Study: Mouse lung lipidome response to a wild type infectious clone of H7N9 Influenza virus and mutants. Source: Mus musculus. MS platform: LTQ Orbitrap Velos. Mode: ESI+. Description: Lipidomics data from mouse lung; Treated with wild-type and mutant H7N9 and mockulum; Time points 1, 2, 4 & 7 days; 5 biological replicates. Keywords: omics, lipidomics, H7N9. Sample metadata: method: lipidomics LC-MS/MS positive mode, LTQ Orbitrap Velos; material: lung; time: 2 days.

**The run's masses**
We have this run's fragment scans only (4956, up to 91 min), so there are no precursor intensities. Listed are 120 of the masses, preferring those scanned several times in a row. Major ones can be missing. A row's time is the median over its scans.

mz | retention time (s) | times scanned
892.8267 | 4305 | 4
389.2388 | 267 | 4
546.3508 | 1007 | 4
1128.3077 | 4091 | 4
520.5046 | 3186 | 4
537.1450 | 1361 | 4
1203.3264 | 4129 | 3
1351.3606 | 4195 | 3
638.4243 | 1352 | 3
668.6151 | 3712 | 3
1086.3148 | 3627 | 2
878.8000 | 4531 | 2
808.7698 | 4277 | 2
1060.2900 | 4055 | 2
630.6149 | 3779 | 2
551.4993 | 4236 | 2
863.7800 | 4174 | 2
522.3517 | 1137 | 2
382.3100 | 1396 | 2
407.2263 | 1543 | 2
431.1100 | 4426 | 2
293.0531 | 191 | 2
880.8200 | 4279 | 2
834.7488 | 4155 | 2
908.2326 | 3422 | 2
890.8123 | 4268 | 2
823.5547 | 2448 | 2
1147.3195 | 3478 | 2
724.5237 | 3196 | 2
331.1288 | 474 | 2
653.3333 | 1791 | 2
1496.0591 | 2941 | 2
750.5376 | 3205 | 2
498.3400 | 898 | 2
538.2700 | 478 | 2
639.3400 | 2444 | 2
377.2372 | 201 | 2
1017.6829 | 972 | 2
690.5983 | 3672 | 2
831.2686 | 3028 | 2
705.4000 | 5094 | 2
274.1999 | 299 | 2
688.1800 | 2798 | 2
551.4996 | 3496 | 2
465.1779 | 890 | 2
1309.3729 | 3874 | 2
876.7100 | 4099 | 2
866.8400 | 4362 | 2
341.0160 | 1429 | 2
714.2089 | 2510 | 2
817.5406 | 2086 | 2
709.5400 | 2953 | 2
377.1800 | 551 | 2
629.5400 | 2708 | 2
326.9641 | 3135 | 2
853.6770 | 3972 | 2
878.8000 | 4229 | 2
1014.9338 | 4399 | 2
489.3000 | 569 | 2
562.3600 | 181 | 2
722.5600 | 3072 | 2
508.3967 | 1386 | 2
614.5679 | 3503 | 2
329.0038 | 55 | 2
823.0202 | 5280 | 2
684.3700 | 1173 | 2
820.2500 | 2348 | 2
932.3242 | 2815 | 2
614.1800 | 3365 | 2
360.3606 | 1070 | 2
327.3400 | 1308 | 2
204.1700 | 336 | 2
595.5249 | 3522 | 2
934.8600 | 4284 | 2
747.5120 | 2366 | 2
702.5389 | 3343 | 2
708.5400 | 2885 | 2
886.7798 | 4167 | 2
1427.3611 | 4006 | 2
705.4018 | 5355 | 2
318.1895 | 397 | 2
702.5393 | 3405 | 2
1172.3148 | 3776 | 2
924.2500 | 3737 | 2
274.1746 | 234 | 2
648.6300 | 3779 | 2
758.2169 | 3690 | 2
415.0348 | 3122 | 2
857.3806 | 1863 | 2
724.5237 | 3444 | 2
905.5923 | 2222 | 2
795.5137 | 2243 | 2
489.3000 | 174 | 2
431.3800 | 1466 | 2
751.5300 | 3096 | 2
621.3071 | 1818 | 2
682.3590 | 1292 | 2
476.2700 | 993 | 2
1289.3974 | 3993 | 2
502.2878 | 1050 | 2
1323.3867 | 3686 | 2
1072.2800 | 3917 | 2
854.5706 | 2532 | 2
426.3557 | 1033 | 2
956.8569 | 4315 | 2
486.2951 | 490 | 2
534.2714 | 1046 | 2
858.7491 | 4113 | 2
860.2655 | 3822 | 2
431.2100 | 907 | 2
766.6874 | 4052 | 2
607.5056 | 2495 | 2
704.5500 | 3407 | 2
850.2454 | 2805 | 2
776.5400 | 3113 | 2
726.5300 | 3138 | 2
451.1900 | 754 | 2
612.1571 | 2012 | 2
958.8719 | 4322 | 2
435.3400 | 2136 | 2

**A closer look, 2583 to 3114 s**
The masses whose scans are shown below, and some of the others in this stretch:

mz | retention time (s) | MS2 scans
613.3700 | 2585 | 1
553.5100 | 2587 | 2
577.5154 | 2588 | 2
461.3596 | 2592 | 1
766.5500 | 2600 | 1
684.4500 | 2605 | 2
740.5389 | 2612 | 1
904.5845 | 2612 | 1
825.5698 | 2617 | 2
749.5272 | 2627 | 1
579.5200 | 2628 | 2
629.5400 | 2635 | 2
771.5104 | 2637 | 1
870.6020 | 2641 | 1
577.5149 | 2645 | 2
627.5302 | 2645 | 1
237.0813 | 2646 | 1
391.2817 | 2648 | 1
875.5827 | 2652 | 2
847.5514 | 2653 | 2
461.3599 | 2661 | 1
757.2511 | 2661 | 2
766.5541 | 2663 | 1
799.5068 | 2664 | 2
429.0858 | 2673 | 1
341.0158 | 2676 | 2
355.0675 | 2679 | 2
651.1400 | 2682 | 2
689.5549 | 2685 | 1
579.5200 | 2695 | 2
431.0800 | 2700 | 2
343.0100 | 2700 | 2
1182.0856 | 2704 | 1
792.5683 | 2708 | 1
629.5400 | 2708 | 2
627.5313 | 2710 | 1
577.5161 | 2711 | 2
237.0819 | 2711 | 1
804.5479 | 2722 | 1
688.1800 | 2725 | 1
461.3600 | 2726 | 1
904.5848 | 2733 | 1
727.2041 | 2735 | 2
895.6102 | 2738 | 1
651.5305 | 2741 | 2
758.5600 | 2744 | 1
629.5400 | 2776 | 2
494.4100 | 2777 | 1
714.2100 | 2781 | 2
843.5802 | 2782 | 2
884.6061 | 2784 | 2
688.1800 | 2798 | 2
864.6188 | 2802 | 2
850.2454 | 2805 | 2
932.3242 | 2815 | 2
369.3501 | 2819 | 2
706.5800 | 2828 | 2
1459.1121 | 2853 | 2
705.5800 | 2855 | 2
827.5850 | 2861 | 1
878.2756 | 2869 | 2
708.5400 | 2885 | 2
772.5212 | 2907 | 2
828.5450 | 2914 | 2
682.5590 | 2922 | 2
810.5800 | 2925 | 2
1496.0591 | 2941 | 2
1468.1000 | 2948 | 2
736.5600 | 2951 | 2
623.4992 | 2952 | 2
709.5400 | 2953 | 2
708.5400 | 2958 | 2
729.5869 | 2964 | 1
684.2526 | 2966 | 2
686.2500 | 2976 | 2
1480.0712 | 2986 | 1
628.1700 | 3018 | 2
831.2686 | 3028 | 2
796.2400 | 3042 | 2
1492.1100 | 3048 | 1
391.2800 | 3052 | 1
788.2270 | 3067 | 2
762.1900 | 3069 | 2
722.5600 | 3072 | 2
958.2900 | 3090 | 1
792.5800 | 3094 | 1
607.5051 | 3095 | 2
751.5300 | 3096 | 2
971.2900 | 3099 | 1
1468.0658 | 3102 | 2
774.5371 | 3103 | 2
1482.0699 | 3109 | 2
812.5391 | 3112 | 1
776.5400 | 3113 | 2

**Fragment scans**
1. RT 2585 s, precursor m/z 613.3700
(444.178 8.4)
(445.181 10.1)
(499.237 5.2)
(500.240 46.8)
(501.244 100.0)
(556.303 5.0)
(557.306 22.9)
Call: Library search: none. Tentative formulas, best first: C36H53O8+ 0.45.

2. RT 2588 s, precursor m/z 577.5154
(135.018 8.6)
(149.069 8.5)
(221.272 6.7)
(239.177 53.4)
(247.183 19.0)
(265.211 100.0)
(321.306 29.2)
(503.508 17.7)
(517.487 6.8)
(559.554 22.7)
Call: Ion formula C37H69O4+; adduct and structure open. A better scan would help confirm this.

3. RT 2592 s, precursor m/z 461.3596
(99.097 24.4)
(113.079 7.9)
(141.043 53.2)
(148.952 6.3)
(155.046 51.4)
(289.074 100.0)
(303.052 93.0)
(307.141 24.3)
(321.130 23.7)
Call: Tentative composition C29H49O4+. Another ion of the same compound would help confirm this. Much of the strong signal is not assigned to this ion.

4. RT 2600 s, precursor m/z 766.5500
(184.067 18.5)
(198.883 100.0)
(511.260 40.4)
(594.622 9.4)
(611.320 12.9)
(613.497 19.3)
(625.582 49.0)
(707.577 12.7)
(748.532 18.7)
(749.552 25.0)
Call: Tentative composition C40H81NO10P+. A better scan would help confirm this. Much of the strong signal is not assigned to this ion.

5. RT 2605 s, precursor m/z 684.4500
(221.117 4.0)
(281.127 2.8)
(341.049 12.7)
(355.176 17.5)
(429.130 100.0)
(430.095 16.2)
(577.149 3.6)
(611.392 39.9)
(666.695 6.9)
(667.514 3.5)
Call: Likely siloxane background ion. A better scan would help confirm this. Confidence 0.93.

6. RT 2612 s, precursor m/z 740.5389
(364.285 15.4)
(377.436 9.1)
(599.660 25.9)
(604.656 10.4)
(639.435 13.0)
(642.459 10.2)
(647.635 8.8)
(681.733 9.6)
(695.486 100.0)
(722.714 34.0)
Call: Tentative composition C38H79NO10P+.

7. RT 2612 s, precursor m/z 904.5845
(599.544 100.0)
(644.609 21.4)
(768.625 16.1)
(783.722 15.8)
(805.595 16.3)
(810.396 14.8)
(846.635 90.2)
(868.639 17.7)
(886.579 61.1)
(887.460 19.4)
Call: Tentative composition C47H87NO13P+. A better scan would help confirm this.

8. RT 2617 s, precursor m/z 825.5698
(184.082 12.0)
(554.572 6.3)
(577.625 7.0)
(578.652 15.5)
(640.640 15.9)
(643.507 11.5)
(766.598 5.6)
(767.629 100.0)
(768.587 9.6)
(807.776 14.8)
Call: Ion formula C45H82N2O9P+; adduct and structure open. A better scan would help confirm this. Much of the strong signal is not assigned to this ion.

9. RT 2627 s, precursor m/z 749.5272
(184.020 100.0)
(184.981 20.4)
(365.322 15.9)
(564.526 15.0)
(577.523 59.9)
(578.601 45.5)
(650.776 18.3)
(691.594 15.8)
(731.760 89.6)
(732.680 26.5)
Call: Tentative composition C40H78O10P+. Much of the strong signal is not assigned to this ion.

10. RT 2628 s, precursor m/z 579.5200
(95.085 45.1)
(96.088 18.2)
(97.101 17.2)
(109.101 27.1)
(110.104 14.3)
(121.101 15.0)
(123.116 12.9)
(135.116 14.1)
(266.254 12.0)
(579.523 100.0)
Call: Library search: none. No formula scored well. Fragments with one fitting formula: 135.116 C10H15+, 123.116 C9H15+, 121.101 C9H13+, 109.101 C8H13+, 97.101 C7H13+, 95.085 C7H11+.

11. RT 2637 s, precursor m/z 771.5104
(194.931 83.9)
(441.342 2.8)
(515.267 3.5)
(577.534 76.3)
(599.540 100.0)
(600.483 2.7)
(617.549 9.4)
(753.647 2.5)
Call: Tentative composition C40H77NaO10P+. A better scan would help confirm this.

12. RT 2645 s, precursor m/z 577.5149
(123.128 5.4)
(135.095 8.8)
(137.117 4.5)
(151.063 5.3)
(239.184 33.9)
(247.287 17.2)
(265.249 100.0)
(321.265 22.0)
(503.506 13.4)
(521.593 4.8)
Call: Tentative composition C37H69O4+. A better scan would help confirm this.

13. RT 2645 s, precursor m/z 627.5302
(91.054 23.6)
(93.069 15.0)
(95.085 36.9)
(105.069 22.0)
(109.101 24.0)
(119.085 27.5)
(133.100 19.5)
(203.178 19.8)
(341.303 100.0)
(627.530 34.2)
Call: Tentative composition C41H71O4+.
Fragment ions: 627.530: C41H71O4+ precursor; 341.303: C21H41O3+; 203.178: C15H23+; 133.100: C10H13+; 119.085: C9H11+; 109.101: C8H13+; 105.069: C8H9+; 95.085: C7H11+; 93.069: C7H9+; 91.054: C7H7+

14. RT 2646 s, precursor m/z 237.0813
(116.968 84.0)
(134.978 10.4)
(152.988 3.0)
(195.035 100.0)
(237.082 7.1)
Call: Likely inorganic or metal-containing ion. Confidence 0.93.

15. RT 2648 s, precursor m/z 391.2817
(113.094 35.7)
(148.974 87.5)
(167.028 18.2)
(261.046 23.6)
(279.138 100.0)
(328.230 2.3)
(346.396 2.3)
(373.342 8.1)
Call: Tentative composition C24H39O4+. A better scan would help confirm this. Much of the strong signal is not assigned to this ion.

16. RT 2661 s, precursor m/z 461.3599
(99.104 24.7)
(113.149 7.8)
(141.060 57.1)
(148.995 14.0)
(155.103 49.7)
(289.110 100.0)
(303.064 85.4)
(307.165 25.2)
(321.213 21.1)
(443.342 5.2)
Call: Tentative composition C29H49O4+. Another ion of the same compound would help confirm this. Much of the strong signal is not assigned to this ion.

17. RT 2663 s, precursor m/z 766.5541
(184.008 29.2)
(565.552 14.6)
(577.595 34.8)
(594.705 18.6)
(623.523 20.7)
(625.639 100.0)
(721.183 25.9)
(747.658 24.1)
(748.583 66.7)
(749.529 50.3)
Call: Tentative composition C40H81NO10P+. A better scan would help confirm this. Much of the strong signal is not assigned to this ion.

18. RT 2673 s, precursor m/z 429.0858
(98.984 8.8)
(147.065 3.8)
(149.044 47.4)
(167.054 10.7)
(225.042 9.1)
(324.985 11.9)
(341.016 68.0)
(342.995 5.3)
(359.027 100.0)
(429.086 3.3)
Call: Likely siloxane background ion. Confidence 0.95.

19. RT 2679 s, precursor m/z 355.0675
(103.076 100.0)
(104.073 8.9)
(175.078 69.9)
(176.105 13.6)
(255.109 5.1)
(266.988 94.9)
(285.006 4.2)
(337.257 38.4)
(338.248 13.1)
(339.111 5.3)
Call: Likely siloxane background ion. A better scan would help confirm this. Confidence 0.93.

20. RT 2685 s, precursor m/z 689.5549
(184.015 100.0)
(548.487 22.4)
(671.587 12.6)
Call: Tentative composition C38H78N2O6P+. Confidence 0.81.
Fragment ions: 184.015: C7H7NO3P+

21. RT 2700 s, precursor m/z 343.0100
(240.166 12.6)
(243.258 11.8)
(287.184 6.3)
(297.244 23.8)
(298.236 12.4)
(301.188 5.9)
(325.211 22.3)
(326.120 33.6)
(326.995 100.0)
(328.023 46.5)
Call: Likely inorganic or metal-containing ion. A better scan would help confirm this. Confidence 0.78.

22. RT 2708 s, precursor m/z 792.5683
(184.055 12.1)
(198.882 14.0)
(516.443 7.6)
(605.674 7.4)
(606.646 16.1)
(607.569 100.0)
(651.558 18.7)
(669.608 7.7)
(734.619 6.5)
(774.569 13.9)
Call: Ion formula C42H83NO10P+; adduct and structure open.

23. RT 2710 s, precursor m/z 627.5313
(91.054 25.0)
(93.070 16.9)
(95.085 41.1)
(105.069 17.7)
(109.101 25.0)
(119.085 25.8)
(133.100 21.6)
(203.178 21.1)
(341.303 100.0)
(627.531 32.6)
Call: Tentative composition C41H71O4+.
Fragment ions: 627.531: C41H71O4+ precursor; 341.303: C21H41O3+; 203.178: C15H23+; 133.100: C10H13+; 119.085: C9H11+; 109.101: C8H13+; 105.069: C8H9+; 95.085: C7H11+; 93.070: C7H9+; 91.054: C7H7+

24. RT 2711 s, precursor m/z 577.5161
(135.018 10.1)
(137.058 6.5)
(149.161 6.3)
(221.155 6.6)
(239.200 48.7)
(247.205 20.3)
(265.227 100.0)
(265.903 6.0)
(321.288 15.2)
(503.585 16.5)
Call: Tentative composition C37H69O4+.

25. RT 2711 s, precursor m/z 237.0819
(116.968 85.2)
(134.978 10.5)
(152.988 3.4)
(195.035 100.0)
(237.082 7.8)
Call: Likely inorganic or metal-containing ion. Confidence 0.93.

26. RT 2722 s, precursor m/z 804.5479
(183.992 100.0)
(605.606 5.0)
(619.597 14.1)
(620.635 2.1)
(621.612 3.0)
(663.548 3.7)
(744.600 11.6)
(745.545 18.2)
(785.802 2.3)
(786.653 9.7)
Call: Tentative composition C46H79NO8P+. A better scan would help confirm this. Confidence 0.81.
Fragment ions: 183.992: C7H5O4P+•

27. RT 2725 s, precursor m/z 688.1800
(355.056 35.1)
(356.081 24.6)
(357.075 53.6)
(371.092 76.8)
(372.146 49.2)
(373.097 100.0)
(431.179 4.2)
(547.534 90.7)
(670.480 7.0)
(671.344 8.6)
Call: Likely siloxane background ion. A better scan would help confirm this. Confidence 0.89.

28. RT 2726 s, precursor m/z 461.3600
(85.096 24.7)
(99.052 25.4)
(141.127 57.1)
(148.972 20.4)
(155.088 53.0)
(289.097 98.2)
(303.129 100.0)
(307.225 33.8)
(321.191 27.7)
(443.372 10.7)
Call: Tentative composition C29H49O4+. Another ion of the same compound would help confirm this. Much of the strong signal is not assigned to this ion.

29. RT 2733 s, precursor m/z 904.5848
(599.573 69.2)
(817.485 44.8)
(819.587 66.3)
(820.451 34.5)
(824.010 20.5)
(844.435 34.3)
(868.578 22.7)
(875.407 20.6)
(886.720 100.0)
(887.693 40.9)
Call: Tentative composition C47H87NO13P+.

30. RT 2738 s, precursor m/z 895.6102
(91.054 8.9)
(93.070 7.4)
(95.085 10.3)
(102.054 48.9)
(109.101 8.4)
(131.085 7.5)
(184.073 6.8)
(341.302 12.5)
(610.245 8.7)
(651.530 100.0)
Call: A weak lead: PS 43:6, C49H84NO10P, [M+NH4]+. Confidence 0.65.
Fragment ions: 184.073: C5H15NO4P+; 131.085: C10H11+; 109.101: C8H13+; 102.054: C4H8NO2+; 95.085: C7H11+; 93.070: C7H9+; 91.054: C7H7+

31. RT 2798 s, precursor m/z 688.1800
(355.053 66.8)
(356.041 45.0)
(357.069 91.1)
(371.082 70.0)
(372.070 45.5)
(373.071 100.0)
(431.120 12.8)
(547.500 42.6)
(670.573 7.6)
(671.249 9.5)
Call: Likely siloxane background ion. A better scan would help confirm this. Confidence 0.93.

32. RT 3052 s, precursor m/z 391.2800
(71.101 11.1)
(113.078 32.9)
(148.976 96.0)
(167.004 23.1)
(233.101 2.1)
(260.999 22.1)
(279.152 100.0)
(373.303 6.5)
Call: Tentative composition C24H39O4+. A better scan would help confirm this. Much of the strong signal is not assigned to this ion.

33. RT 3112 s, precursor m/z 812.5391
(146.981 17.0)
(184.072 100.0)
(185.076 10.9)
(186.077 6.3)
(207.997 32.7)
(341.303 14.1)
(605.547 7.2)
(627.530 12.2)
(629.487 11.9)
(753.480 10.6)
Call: Lipid PS 38:4 (C44H78NO10P, [M+H]+); chains and positions are not fixed. Confidence 0.94.
Fragment ions: 629.487: C36H70O6P+ (loss of C8H9NO4); 627.530: C41H71O4+ (loss of C3H8NO6P); 605.547: C39H73O4+; 341.303: C21H41O3+; 184.072: C5H15NO4P+

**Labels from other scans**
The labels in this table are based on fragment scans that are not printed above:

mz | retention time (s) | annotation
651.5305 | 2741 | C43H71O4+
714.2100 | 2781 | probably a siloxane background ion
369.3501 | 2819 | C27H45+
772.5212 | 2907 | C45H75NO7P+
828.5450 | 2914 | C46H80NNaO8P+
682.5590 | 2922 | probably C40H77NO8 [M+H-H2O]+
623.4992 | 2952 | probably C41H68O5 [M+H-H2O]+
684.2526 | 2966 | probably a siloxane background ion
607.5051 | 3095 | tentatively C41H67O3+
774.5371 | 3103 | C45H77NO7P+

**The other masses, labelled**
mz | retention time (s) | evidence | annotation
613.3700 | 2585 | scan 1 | no label
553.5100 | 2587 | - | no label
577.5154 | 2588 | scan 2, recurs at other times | probably C37H69O4+ (perhaps background, or a peak's tail)
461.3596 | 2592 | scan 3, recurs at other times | tentatively C29H49O4+ (the spectrum may be mixed) (perhaps background, or a peak's tail)
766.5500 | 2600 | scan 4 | tentatively C40H81NO10P+ (the spectrum may be mixed)
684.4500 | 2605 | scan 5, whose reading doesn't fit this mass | no label
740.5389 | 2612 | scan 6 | tentatively C38H79NO10P+
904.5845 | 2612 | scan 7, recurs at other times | tentatively C47H87NO13P+ (perhaps background, or a peak's tail)
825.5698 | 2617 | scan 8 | probably C45H82N2O9P+ (the spectrum may be mixed)
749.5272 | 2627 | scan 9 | tentatively C40H78O10P+ (the spectrum may be mixed)
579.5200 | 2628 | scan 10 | no label
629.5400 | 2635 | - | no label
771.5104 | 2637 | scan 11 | tentatively C40H77NaO10P+
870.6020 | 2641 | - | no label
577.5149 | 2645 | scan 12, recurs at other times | tentatively C37H69O4+ (perhaps background, or a peak's tail)
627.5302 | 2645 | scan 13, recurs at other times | tentatively C41H71O4+ (perhaps background, or a peak's tail)
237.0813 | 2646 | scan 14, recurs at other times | probably an inorganic or metal-containing ion (perhaps background, or a peak's tail)
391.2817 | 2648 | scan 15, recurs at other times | tentatively C24H39O4+ (the spectrum may be mixed) (perhaps background, or a peak's tail)
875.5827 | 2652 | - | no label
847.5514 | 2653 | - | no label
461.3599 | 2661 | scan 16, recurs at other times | tentatively C29H49O4+ (the spectrum may be mixed) (perhaps background, or a peak's tail)
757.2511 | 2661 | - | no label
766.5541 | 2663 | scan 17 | tentatively C40H81NO10P+ (the spectrum may be mixed)
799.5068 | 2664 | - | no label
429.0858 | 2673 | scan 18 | probably a siloxane background ion
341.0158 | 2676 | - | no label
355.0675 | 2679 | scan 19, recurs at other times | probably a siloxane background ion (perhaps background, or a peak's tail)
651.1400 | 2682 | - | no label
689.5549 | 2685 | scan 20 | tentatively C38H78N2O6P+
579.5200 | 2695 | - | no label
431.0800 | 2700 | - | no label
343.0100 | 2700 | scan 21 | probably an inorganic or metal-containing ion
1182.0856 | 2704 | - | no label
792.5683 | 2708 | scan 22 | probably C42H83NO10P+
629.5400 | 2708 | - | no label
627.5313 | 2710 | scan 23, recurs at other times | tentatively C41H71O4+ (perhaps background, or a peak's tail)
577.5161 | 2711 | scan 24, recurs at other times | tentatively C37H69O4+ (perhaps background, or a peak's tail)
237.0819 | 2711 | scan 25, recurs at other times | probably an inorganic or metal-containing ion (perhaps background, or a peak's tail)
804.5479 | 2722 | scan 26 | tentatively C46H79NO8P+
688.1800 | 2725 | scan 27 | probably a siloxane background ion
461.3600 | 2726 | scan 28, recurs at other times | tentatively C29H49O4+ (the spectrum may be mixed) (perhaps background, or a peak's tail)
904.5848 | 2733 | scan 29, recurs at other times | tentatively C47H87NO13P+ (perhaps background, or a peak's tail)
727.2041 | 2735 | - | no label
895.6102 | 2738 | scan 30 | tentatively PS 43:6, C49H84NO10P [M+NH4]+
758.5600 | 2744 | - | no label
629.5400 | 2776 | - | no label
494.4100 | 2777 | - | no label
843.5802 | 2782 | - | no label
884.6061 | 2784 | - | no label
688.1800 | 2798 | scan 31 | probably a siloxane background ion
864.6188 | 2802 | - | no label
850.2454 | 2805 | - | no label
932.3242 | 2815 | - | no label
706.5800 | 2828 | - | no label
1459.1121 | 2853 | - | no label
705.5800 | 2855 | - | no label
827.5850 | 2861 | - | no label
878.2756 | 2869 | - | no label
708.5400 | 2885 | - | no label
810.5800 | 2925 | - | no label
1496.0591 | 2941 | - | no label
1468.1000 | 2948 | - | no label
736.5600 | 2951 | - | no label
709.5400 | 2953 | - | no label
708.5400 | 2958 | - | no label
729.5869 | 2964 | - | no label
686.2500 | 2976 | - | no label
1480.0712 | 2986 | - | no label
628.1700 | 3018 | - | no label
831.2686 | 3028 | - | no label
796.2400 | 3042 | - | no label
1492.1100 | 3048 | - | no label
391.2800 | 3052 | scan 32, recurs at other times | tentatively C24H39O4+ (the spectrum may be mixed) (perhaps background, or a peak's tail)
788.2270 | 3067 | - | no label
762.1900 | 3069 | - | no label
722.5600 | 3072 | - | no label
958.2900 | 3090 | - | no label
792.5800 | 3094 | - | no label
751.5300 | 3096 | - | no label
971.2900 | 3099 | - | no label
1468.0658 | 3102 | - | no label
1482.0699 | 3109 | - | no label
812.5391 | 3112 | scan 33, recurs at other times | PS 38:4, C44H78NO10P [M+H]+ (perhaps background, or a peak's tail)
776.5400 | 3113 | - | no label